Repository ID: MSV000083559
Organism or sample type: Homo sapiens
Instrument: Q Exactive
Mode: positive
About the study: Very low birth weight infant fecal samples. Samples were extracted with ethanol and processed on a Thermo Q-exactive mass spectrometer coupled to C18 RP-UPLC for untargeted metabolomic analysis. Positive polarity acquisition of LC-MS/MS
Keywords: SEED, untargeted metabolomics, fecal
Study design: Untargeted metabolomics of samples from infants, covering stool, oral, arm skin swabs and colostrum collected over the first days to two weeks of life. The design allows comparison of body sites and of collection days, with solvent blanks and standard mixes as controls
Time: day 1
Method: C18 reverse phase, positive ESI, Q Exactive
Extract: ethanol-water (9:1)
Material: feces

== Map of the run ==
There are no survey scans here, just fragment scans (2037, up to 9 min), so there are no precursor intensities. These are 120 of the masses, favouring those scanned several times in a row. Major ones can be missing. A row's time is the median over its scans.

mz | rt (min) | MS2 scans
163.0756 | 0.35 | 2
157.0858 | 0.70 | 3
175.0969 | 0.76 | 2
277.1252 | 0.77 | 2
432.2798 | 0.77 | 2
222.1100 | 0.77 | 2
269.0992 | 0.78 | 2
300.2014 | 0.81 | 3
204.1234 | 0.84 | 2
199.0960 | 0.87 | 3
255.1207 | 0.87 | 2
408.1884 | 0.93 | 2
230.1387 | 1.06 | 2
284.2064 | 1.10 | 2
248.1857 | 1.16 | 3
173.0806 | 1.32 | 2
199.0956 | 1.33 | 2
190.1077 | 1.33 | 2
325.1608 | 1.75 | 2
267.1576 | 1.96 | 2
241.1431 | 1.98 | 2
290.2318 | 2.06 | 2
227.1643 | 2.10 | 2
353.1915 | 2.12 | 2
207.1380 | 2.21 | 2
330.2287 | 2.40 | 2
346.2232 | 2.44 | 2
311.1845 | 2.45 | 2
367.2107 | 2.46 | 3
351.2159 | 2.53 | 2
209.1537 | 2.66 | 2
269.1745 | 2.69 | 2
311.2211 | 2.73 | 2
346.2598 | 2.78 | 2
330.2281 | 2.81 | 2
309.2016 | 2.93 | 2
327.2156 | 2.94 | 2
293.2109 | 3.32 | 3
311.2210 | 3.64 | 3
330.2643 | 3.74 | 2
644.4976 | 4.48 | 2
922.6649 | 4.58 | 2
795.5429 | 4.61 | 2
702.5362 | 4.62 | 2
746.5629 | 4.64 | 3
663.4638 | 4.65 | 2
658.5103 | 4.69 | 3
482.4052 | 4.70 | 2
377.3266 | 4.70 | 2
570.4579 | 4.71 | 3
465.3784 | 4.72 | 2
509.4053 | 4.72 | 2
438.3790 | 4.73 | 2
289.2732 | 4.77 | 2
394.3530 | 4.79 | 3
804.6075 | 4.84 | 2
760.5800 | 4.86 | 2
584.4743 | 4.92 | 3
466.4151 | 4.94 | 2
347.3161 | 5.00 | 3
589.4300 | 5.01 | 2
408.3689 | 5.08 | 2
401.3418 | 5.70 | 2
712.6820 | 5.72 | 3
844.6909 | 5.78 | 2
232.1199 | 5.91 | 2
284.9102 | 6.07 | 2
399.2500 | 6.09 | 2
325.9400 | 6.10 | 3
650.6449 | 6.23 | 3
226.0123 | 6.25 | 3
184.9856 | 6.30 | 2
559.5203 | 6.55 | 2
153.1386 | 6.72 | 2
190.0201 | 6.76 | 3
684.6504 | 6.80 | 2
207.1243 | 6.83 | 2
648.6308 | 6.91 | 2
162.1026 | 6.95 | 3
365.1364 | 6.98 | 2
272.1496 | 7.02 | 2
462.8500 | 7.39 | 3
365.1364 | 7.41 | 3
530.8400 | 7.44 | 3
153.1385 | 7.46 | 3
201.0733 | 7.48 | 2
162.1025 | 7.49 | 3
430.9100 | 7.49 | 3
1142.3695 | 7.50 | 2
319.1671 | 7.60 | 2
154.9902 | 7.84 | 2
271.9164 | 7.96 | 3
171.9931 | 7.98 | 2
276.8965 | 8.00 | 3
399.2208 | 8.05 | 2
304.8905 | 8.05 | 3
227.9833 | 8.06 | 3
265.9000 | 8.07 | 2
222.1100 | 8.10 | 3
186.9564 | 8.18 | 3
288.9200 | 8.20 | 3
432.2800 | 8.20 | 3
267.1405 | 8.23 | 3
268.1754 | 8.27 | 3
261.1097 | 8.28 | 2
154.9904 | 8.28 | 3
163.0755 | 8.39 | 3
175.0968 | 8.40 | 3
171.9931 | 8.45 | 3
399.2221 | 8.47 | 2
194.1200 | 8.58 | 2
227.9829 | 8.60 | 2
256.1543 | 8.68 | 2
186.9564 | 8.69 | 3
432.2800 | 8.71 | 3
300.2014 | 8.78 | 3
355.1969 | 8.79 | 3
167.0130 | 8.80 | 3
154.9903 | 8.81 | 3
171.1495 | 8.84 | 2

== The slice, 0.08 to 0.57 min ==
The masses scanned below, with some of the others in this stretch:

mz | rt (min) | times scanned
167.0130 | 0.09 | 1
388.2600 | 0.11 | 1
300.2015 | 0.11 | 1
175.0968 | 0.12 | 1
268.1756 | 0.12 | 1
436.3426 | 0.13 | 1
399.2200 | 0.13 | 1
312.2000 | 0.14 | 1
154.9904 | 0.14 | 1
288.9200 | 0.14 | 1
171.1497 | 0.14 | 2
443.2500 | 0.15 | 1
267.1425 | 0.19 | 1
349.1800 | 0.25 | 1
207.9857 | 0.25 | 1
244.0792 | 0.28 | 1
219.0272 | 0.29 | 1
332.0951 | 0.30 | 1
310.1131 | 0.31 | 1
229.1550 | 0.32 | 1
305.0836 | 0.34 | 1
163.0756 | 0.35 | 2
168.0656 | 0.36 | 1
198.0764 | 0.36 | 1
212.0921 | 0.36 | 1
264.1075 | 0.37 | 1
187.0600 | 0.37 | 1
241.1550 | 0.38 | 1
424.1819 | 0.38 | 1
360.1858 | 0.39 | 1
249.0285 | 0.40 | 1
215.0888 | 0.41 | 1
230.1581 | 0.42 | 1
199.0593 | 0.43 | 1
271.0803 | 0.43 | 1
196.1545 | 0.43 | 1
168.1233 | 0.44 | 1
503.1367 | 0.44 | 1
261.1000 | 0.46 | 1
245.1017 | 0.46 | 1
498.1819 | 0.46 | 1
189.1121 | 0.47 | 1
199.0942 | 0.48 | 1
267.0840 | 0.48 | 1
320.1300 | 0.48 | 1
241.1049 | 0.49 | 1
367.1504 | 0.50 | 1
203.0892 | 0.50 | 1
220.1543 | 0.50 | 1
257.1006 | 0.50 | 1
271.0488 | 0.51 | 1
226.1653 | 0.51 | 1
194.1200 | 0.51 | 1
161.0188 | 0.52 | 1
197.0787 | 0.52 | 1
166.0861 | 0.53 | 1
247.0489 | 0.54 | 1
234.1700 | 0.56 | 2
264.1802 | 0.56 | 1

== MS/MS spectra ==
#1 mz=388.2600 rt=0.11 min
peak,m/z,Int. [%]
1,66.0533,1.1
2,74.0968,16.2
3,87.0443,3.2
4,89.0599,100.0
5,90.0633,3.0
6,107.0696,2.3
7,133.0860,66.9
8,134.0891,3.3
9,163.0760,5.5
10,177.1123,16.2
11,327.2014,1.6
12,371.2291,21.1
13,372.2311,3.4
Fragments with one fitting formula: 133.0860 C6H13O3+, 89.0599 C4H9O2+, 74.0968 C4H12N+. Often a marker: 133.0860 (polyethylene glycol unit), 89.0599 (polyethylene glycol unit); isomers are possible. Ranked ion formulas (unconfirmed): C20H39NO4P+ 0.14.

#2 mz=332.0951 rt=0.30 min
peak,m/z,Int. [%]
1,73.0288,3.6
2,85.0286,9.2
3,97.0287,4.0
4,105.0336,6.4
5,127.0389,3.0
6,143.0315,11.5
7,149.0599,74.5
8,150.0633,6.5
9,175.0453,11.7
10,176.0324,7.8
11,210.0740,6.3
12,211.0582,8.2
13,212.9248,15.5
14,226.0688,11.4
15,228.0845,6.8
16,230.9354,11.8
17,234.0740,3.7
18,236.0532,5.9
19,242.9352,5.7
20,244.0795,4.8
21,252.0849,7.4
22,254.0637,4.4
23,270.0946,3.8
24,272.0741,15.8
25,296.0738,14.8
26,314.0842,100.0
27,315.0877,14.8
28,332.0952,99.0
Ion C11H19NNaO9+, likely [M+Na]+ of C11H19NO9; structure open. Confidence 0.96.
Assigned peaks:
  332.0952 = C11H19NNaO9+ (precursor)
  314.0842 = C11H17NNaO8+ (loss of H2O)
  272.0741 = C9H15NNaO7+ (loss of C2H4O2)
  254.0637 = C9H13NNaO6+ (loss of C2H6O3)
  252.0849 = C10H15NNaO5+ (loss of CH4O4)
  244.0795 = C8H15NNaO6+ (loss of C3H4O3)
  228.0845 = C8H15NNaO5+
  226.0688 = C8H13NNaO5+
  211.0582 = C8H12NaO5+
  210.0740 = C8H13NNaO4+
  149.0599 = C9H9O2+
  143.0315 = C4H8NaO4+
  105.0336 = C7H5O+
  85.0286 = C4H5O2+
Candidates for C11H19NO9 [M+Na]+, with the chance of each:
  N-acetylneuraminate, CC(=O)NC1C(O)CC(O)(C(=O)O)OC1C(O)C(O)CO 0.28
  Aceneuramic acid, CC(=O)NC(C(O)CC(=O)C(=O)O)C(O)C(O)C(O)CO 0.10
  CC(=O)N(O)C1C(O)CC(O)(C(=O)O)OC1CC(O)CO 0.08
  CC(=O)NC1CC(O)(C(=O)O)OC(C(O)C(O)CO)C1O 0.07
  CC(=O)NC(O)(CC(=O)C(=O)O)CC(O)C(O)C(O)CO 0.06
  not listed 0.41

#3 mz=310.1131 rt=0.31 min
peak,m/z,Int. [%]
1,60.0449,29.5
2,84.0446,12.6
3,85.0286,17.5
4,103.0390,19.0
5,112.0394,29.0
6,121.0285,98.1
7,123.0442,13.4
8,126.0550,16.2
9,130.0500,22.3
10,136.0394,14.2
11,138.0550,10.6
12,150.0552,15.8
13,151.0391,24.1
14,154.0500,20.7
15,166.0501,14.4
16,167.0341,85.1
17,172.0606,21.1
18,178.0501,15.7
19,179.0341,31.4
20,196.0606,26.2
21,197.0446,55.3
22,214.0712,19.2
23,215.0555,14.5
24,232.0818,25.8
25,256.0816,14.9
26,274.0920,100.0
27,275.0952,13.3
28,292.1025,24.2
Appears at about the same time as scan 2, and the two masses fit one molecule, C11H19NO9, as [M+Na]+ there and [M+H]+ here. [M+H]+ of N-acetylneuraminate (C11H19NO9); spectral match. CC(O)=NC1C(O)CC(O)(C(=O)O)OC1C(O)C(O)CO The isomer Aceneuramic acid (CC(=O)NC(C(O)CC(=O)C(=O)O)C(O)C(O)C(O)CO) fits about as well.
Assigned peaks:
  292.1025 = C11H18NO8+ (loss of H2O)
  274.0920 = C11H16NO7+ (loss of 2 H2O)
  256.0816 = C11H14NO6+ (loss of 3 H2O)
  232.0818 = C9H14NO6+ (loss of C2H6O3)
  215.0555 = C9H11O6+
  214.0712 = C9H12NO5+
  197.0446 = C9H9O5+
  196.0606 = C9H10NO4+
  179.0341 = C9H7O4+
  178.0501 = C9H8NO3+
  172.0606 = C7H10NO4+
  167.0341 = C8H7O4+
  166.0501 = C8H8NO3+
  154.0500 = C7H8NO3+
  151.0391 = C8H7O3+
  150.0552 = C8H8NO2+
  138.0550 = C7H8NO2+
  136.0394 = C7H6NO2+
  130.0500 = C5H8NO3+
  126.0550 = C6H8NO2+
  123.0442 = C7H7O2+
  121.0285 = C7H5O2+
  112.0394 = C5H6NO2+
  103.0390 = C4H7O3+
  85.0286 = C4H5O2+
  84.0446 = C4H6NO+
  60.0449 = C2H6NO+

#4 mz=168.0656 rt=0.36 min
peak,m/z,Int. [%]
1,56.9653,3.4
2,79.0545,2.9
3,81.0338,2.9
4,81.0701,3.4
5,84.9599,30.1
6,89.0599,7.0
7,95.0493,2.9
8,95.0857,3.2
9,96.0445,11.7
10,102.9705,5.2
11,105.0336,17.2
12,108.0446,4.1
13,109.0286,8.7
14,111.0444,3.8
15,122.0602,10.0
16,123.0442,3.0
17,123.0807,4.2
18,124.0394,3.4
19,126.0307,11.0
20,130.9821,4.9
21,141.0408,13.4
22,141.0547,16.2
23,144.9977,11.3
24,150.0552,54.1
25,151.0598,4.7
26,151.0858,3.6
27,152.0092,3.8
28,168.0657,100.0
Composition C8H10NO3+; not identified further. Confidence 0.99.
Assigned peaks:
  168.0657 = C8H10NO3+ (precursor)
  150.0552 = C8H8NO2+ (loss of H2O)
  141.0547 = C7H9O3+ (loss of HCN)
  126.0307 = C6H6O3+•
  124.0394 = C6H6NO2+ (loss of C2H4O)
  123.0442 = C7H7O2+ (loss of CH3NO)
  122.0602 = C7H8NO+ (loss of CH2O2)
  111.0444 = C6H7O2+ (loss of C2H3NO)
  109.0286 = C6H5O2+ (loss of C2H5NO)
  108.0446 = C6H6NO+ (loss of C2H4O2)
  105.0336 = C7H5O+ (loss of CH5NO2)
  96.0445 = C5H6NO+ (loss of C3H4O2)
  95.0493 = C6H7O+ (loss of C2H3NO2)
  81.0701 = C6H9+ (loss of C2HNO3)
  81.0338 = C5H5O+ (loss of C3H5NO2)
  79.0545 = C6H7+ (loss of C2H3NO3)

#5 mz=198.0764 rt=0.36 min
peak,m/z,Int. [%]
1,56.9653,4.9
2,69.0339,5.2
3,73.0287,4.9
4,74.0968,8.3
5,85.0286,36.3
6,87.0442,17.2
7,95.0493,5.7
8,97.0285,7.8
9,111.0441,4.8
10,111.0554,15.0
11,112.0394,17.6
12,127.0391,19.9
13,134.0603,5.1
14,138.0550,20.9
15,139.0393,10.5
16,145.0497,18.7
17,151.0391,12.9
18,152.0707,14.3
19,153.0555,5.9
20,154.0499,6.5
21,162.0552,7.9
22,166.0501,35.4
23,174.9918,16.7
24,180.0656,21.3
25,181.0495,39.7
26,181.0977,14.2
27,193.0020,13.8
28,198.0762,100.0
The ion is best explained as C9H12NO4+.
Assigned peaks:
  198.0762 = C9H12NO4+ (precursor)
  181.0495 = C9H9O4+ (loss of NH3)
  180.0656 = C9H10NO3+ (loss of H2O)
  166.0501 = C8H8NO3+ (loss of CH4O)
  162.0552 = C9H8NO2+ (loss of 2 H2O)
  154.0499 = C7H8NO3+ (loss of C2H4O)
  153.0555 = C8H9O3+ (loss of CH3NO)
  152.0707 = C8H10NO2+ (loss of CH2O2)
  151.0391 = C8H7O3+ (loss of CH5NO)
  145.0497 = C6H9O4+ (loss of C3H3N)
  139.0393 = C7H7O3+ (loss of C2H5NO)
  138.0550 = C7H8NO2+ (loss of C2H4O2)
  134.0603 = C8H8NO+ (loss of CH2O2 + H2O)
  127.0391 = C6H7O3+ (loss of C3H5NO)
  112.0394 = C5H6NO2+ (loss of C4H6O2)
  111.0441 = C6H7O2+ (loss of C3H5NO2)
  97.0285 = C5H5O2+
  95.0493 = C6H7O+
  87.0442 = C4H7O2+
  85.0286 = C4H5O2+
  73.0287 = C3H5O2+
  69.0339 = C4H5O+

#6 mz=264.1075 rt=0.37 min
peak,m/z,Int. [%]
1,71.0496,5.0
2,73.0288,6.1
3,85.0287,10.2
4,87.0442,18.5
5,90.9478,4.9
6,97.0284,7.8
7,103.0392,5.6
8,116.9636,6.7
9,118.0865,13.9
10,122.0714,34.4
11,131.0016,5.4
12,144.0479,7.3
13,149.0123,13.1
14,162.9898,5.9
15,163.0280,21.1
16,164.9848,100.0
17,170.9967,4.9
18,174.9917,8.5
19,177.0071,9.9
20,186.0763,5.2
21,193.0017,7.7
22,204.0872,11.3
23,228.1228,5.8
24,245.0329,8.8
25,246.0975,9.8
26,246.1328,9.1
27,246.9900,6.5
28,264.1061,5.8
Best ion formula, uncertain: C10H18NO7+. This spectrum alone may not be enough to confirm it. Some main peaks are unassigned, so the spectrum may be mixed.

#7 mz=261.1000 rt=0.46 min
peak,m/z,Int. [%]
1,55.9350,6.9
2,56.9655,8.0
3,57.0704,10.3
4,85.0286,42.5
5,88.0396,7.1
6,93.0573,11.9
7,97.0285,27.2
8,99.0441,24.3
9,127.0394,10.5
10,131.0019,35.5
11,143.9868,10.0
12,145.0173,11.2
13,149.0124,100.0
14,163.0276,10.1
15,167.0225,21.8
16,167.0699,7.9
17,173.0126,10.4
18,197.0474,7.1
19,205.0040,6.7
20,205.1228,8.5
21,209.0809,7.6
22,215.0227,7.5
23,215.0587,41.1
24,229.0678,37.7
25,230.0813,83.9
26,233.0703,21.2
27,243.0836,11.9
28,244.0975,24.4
Losses from the precursor: C2H6O to 215.0587. Fragments with one fitting formula: 127.0394 C6H7O3+, 99.0441 C5H7O2+, 97.0285 C5H5O2+, 88.0396 C3H6NO2+, 85.0286 C4H5O2+, 57.0704 C4H9+.

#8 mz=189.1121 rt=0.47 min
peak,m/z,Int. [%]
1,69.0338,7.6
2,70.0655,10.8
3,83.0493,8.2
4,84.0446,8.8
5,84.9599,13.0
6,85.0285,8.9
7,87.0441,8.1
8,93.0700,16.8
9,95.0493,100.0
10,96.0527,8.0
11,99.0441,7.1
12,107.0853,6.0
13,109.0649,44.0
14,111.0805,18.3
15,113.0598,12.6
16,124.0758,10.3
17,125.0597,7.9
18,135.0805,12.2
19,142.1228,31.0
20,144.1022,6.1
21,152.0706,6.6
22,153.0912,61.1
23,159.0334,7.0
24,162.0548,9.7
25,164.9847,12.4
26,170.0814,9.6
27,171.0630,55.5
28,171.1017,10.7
Losses from the precursor: H2O to 171.1017, 2 H2O to 153.0912, 3 H2O to 135.0805. Fragments with one fitting formula: 171.1017 C9H15O3+, 144.1022 C7H14NO2+, 124.0758 C7H10NO+, 113.0598 C6H9O2+, 111.0805 C7H11O+, 99.0441 C5H7O2+, 87.0441 C4H7O2+, 85.0285 C4H5O2+, 83.0493 C5H7O+, 70.0655 C4H8N+, 69.0338 C4H5O+.

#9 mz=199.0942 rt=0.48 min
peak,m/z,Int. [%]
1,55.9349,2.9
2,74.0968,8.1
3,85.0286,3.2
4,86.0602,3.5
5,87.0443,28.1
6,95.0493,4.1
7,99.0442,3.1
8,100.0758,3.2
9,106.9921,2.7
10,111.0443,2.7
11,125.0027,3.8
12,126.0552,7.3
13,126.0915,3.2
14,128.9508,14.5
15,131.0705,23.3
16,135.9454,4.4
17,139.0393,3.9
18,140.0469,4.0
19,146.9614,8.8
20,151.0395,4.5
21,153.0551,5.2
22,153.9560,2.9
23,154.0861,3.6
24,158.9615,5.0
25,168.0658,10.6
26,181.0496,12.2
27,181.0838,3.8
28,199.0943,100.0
Best ion formula, uncertain: C8H16NaO4+.

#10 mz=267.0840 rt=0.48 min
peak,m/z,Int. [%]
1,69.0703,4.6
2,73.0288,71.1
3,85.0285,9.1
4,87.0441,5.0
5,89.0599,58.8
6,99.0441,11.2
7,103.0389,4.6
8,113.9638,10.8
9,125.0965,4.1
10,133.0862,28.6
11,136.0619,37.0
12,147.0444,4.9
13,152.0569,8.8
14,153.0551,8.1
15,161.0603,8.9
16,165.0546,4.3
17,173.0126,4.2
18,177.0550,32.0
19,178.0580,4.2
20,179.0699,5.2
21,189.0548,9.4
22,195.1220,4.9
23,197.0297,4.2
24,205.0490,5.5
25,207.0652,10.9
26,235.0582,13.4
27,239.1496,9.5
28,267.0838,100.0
Best ion formula, uncertain: C11H16NaO6+. A better scan would help confirm this. Confidence 0.74.
Assigned peaks:
  267.0838 = C11H16NaO6+ (precursor)
  235.0582 = C10H12NaO5+ (loss of CH4O)
  207.0652 = C11H11O4+
  189.0548 = C11H9O3+
  179.0699 = C10H11O3+
  177.0550 = C10H9O3+
  165.0546 = C9H9O3+
  161.0603 = C10H9O2+
  153.0551 = C8H9O3+
  147.0444 = C9H7O2+
  133.0862 = C6H13O3+
  125.0965 = C8H13O+
  103.0389 = C4H7O3+
  99.0441 = C5H7O2+
  89.0599 = C4H9O2+
  87.0441 = C4H7O2+
  85.0285 = C4H5O2+
  73.0288 = C3H5O2+
  69.0703 = C5H9+

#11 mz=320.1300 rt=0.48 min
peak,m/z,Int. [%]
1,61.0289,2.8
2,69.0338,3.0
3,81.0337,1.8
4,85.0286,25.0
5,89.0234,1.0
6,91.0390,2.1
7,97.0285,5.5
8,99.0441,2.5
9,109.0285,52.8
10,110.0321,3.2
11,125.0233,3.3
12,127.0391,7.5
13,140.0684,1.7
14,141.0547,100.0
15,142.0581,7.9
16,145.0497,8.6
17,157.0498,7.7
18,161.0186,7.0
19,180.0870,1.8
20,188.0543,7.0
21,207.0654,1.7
Fragments with one fitting formula: 141.0547 C7H9O3+, 127.0391 C6H7O3+, 109.0285 C6H5O2+, 97.0285 C5H5O2+, 85.0286 C4H5O2+. Ranked ion formulas (unconfirmed): C17H19FNO4+ 0.18.

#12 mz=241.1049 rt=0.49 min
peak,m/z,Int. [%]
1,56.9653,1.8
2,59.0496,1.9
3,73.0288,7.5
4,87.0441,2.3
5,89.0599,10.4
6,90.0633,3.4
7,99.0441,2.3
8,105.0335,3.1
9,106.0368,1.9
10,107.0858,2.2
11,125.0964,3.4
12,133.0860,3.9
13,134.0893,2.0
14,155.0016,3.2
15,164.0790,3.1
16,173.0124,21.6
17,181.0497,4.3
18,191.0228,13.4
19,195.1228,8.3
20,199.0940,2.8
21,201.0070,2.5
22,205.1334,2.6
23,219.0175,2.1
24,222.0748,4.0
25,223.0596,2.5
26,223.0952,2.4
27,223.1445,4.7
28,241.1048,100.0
Best ion formula, uncertain: C10H18NaO5+. This ion alone may not settle the call.

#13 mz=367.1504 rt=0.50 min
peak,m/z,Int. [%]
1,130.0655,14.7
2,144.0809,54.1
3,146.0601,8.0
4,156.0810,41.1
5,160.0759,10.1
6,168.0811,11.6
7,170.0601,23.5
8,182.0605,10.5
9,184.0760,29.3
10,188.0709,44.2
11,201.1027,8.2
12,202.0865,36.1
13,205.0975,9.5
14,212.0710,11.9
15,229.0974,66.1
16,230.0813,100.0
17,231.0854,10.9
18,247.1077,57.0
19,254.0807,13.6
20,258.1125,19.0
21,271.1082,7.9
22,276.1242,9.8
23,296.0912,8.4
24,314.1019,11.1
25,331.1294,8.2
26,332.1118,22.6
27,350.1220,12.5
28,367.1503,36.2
Likely 1-beta-D-Glucopyranosyl-L-tryptophan, NC(Cc1cn(C2OC(CO)C(O)C(O)C2O)c2ccccc12)C(=O)O or a close isomer (C17H22N2O7, [M+H]+). Confidence 0.75.
Assigned peaks:
  367.1503 = C17H23N2O7+ (precursor)
  332.1118 = C17H18NO6+ (loss of H2O + NH3)
  331.1294 = C17H19N2O5+ (loss of 2 H2O)
  314.1019 = C17H16NO5+ (loss of 2 H2O + NH3)
  296.0912 = C17H14NO4+
  276.1242 = C15H18NO4+ (loss of C2H5NO3)
  271.1082 = C15H15N2O3+
  258.1125 = C15H16NO3+
  254.0807 = C15H12NO3+
  247.1077 = C13H15N2O3+
  230.0813 = C13H12NO3+
  229.0974 = C13H13N2O2+
  205.0975 = C11H13N2O2+
  202.0865 = C12H12NO2+
  201.1027 = C12H13N2O+
  188.0709 = C11H10NO2+
  184.0760 = C12H10NO+
  182.0605 = C12H8NO+
  170.0601 = C11H8NO+
  168.0811 = C12H10N+
  160.0759 = C10H10NO+
  156.0810 = C11H10N+
  146.0601 = C9H8NO+
  144.0809 = C10H10N+
  130.0655 = C9H8N+

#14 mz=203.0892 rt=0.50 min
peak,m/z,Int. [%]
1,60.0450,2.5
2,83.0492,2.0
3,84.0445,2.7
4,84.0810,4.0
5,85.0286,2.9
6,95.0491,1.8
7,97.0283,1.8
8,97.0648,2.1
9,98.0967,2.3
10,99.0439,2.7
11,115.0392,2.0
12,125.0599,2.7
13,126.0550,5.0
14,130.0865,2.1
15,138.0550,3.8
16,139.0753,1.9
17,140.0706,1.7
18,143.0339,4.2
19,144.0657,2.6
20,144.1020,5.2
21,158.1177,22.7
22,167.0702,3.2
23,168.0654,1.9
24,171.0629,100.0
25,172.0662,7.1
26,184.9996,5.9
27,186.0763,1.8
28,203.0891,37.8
Ion C7H16NaO5+, likely [M+Na]+ of C7H16O5; structure open. A better scan would help confirm this. Confidence 0.90.
Assigned peaks:
  203.0891 = C7H16NaO5+ (precursor)
  171.0629 = C6H12NaO4+ (loss of CH4O)
Candidates for C7H16O5 [M+Na]+, with the chance of each:
  COC(CC(O)C(O)CO)OC (in silico) 0.07
  COC(OC)C(O)C(O)C(C)O (in silico) 0.04
  not listed 0.89

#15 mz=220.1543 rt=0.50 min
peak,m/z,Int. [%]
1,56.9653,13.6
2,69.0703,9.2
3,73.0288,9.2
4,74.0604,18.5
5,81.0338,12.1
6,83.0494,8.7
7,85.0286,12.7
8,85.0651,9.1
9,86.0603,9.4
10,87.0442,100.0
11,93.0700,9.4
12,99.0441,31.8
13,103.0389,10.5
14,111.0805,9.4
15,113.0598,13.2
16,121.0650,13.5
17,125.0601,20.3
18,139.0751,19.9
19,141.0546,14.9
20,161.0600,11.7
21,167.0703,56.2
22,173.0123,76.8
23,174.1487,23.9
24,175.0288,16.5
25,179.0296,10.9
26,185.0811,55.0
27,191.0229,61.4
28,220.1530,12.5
Best ion formula, uncertain: C10H22NO4+. A better scan would help confirm this. Some main peaks are unassigned, so the spectrum may be mixed.

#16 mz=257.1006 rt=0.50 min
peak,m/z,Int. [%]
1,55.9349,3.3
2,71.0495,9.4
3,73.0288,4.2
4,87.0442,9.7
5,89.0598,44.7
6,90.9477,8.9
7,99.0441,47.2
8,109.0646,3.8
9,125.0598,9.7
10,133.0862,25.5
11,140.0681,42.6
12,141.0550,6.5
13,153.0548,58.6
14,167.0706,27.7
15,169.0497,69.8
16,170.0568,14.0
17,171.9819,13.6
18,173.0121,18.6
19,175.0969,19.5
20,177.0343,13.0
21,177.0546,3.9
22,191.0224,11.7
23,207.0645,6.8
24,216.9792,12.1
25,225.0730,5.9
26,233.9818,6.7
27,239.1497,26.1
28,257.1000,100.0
Fragments with one fitting formula: 153.0548 C8H9O3+, 141.0550 C7H9O3+, 133.0862 C6H13O3+, 125.0598 C7H9O2+, 99.0441 C5H7O2+, 89.0598 C4H9O2+, 87.0442 C4H7O2+, 73.0288 C3H5O2+, 71.0495 C4H7O+. Often a marker: 133.0862 (polyethylene glycol unit), 89.0598 (polyethylene glycol unit); isomers are possible.

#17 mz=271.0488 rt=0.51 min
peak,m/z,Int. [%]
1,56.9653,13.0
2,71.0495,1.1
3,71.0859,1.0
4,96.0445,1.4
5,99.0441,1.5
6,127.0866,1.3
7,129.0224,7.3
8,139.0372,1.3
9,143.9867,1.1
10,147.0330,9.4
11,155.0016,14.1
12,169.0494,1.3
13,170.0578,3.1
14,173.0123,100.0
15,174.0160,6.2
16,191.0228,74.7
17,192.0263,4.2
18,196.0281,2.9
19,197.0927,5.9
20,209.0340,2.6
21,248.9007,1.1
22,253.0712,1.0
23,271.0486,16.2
Reads as metal adduct ion. Confidence 0.67.

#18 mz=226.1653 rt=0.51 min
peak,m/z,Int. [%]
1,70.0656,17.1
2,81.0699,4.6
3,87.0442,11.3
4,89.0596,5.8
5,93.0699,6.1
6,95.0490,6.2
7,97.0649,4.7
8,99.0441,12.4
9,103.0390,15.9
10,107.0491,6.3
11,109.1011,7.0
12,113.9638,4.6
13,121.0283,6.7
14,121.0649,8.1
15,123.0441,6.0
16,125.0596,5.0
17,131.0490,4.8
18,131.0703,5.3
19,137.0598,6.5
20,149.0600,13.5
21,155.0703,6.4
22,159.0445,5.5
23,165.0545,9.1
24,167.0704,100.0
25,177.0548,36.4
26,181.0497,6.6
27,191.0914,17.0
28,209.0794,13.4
Best ion formula, uncertain: C9H24NO5+. This spectrum alone may not be enough to confirm it.

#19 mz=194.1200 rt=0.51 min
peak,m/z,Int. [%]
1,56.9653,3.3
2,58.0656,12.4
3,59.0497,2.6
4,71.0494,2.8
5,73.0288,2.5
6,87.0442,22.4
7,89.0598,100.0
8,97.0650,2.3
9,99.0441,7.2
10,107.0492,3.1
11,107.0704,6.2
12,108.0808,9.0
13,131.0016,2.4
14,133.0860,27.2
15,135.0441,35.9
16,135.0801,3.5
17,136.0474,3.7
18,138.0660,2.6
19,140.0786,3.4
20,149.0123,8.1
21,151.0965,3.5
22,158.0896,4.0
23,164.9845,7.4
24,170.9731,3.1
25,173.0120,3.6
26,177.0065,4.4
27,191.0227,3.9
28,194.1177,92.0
Ion C11H16NO2+, likely [M+H]+ of C11H15NO2; structure open. Confidence 0.84.
Assigned peaks:
  194.1177 = C11H16NO2+ (precursor)
  135.0441 = C8H7O2+ (loss of C3H9N)
  108.0808 = C7H10N+ (loss of C4H6O2)
  99.0441 = C5H7O2+ (loss of C6H9N)
  87.0442 = C4H7O2+
  58.0656 = C3H8N+

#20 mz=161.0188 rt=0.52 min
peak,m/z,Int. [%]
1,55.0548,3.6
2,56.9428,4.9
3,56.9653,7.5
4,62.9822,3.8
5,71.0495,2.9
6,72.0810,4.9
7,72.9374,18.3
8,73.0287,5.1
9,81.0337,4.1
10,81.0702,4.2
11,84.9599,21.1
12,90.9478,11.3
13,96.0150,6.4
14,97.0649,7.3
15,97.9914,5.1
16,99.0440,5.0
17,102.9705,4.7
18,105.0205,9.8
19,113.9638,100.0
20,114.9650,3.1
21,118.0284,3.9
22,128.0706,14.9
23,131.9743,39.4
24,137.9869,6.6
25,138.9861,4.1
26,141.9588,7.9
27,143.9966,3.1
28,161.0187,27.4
Not annotated.

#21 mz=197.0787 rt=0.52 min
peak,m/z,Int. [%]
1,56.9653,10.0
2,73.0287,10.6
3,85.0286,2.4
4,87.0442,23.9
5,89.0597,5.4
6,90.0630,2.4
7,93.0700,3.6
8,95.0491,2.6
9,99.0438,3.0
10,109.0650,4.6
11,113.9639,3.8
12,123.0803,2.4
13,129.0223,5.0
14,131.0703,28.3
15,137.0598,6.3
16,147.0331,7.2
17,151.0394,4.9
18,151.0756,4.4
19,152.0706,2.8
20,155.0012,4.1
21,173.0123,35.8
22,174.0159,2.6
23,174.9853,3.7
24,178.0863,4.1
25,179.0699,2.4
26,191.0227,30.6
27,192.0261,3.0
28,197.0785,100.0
Best ion formula, uncertain: C8H14NaO4+. A better scan would help confirm this.

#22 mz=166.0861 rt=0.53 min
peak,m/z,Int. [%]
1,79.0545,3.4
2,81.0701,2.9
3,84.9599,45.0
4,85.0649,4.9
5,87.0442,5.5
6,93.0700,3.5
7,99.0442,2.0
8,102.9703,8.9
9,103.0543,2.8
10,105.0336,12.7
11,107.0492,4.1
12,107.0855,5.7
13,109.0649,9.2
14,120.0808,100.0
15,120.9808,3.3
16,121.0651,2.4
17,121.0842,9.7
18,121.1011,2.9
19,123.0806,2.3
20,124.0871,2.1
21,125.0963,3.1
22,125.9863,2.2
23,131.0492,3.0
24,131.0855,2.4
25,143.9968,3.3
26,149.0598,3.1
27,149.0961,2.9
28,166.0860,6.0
Likely Phenylalanine, NC(Cc1ccccc1)C(=O)O (C9H11NO2, [M+H]+). Confidence 0.90.
Assigned peaks:
  166.0860 = C9H12NO2+ (precursor)
  120.0808 = C8H10N+ phenylalanine immonium
  109.0649 = C7H9O+ (loss of C2H3NO)
  107.0855 = C8H11+ (loss of CHNO2)
  107.0492 = C7H7O+ (loss of C2H5NO)
  105.0336 = C7H5O+ (loss of C2H7NO)
  87.0442 = C4H7O2+ (loss of C5H5N)
  85.0649 = C5H9O+ (loss of C4H3NO)
Candidates for C9H11NO2 [M+H]+, with the chance of each:
  Phenylalanine, NC(Cc1ccccc1)C(=O)O 0.90
  not listed 0.10

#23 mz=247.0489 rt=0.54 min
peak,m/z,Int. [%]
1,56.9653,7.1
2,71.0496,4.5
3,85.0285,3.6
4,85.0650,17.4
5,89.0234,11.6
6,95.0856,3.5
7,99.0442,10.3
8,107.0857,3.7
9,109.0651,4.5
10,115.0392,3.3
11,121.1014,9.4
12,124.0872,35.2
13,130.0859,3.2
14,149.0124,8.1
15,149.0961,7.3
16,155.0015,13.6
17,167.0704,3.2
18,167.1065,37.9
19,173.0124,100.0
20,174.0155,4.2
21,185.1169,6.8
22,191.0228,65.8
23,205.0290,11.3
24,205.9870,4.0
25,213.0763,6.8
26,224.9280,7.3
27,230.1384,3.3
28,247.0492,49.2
Reads as metal adduct ion. Confidence 0.51.

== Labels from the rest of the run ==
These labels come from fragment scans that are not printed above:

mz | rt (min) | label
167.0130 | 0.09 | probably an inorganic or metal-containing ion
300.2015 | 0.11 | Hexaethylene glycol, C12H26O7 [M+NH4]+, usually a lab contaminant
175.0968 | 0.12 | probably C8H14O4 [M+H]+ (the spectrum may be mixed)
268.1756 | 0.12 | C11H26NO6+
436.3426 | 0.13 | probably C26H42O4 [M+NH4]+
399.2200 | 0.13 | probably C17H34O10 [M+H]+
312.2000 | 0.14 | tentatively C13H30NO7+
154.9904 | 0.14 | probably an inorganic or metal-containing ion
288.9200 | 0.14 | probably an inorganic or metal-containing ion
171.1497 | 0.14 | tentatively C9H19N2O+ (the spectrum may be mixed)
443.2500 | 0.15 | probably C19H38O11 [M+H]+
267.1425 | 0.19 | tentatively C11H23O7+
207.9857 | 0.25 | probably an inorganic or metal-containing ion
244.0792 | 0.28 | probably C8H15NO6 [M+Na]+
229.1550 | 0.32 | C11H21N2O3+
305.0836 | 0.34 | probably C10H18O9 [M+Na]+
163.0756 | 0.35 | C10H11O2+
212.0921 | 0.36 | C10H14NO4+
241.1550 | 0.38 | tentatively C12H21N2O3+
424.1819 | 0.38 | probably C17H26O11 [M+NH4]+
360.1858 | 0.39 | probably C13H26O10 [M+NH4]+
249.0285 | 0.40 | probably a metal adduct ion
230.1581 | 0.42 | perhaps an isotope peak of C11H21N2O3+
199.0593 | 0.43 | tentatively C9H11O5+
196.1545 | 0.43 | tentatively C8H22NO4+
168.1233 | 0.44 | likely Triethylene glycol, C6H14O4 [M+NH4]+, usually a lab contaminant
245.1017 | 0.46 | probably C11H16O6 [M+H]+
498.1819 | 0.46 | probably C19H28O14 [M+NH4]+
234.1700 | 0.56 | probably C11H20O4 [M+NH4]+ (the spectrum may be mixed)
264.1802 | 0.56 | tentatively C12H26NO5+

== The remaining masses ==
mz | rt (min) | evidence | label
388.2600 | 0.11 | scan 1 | unlabelled
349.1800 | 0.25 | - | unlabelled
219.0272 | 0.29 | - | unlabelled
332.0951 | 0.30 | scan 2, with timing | probably [M+Na]+ of the molecule that gives 310.1131 (putatively N-acetylneuraminate or an isomer)
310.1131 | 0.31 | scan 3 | putatively N-acetylneuraminate or an isomer, C11H19NO9 [M+H]+
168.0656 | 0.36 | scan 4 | C8H10NO3+
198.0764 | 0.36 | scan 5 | C9H12NO4+
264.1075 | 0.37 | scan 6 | tentatively C10H18NO7+ (the spectrum may be mixed)
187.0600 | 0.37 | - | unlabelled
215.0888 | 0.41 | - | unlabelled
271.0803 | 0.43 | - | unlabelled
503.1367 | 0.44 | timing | probably [M+Na]+ of the molecule that gives 498.1819 (C19H28O14)
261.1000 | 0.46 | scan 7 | unlabelled
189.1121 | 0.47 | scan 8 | unlabelled
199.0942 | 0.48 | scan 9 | tentatively C8H16NaO4+
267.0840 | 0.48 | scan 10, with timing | probably [M+Na]+ of the molecule that gives 245.1017 (C11H16O6)
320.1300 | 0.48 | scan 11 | unlabelled
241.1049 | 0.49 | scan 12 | tentatively C10H18NaO5+
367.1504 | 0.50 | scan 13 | likely 1-beta-D-Glucopyranosyl-L-tryptophan or an isomer, C17H22N2O7 [M+H]+
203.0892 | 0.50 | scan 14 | probably C7H16O5 [M+Na]+
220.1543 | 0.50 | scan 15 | tentatively C10H22NO4+ (the spectrum may be mixed)
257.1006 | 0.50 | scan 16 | unlabelled
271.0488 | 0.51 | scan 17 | probably a metal adduct ion
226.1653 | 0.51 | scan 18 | tentatively C9H24NO5+
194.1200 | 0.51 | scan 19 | probably C11H15NO2 [M+H]+
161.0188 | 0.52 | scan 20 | unlabelled
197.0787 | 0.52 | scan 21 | tentatively C8H14NaO4+
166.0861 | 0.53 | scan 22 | likely Phenylalanine, C9H11NO2 [M+H]+
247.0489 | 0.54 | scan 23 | probably a metal adduct ion

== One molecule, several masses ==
- At 0.31 min, 2 masses probably come from one molecule, putatively N-acetylneuraminate or an isomer (C11H19NO9): 310.1131 [M+H]+ and 332.0951 [M+Na]+.
- At 0.46 min, 2 masses probably come from one molecule, C11H16O6: 245.1017 [M+H]+ and 267.0840 [M+Na]+.
- At 0.46 min, 2 masses probably come from one molecule, C19H28O14: 498.1819 [M+NH4]+ and 503.1367 [M+Na]+.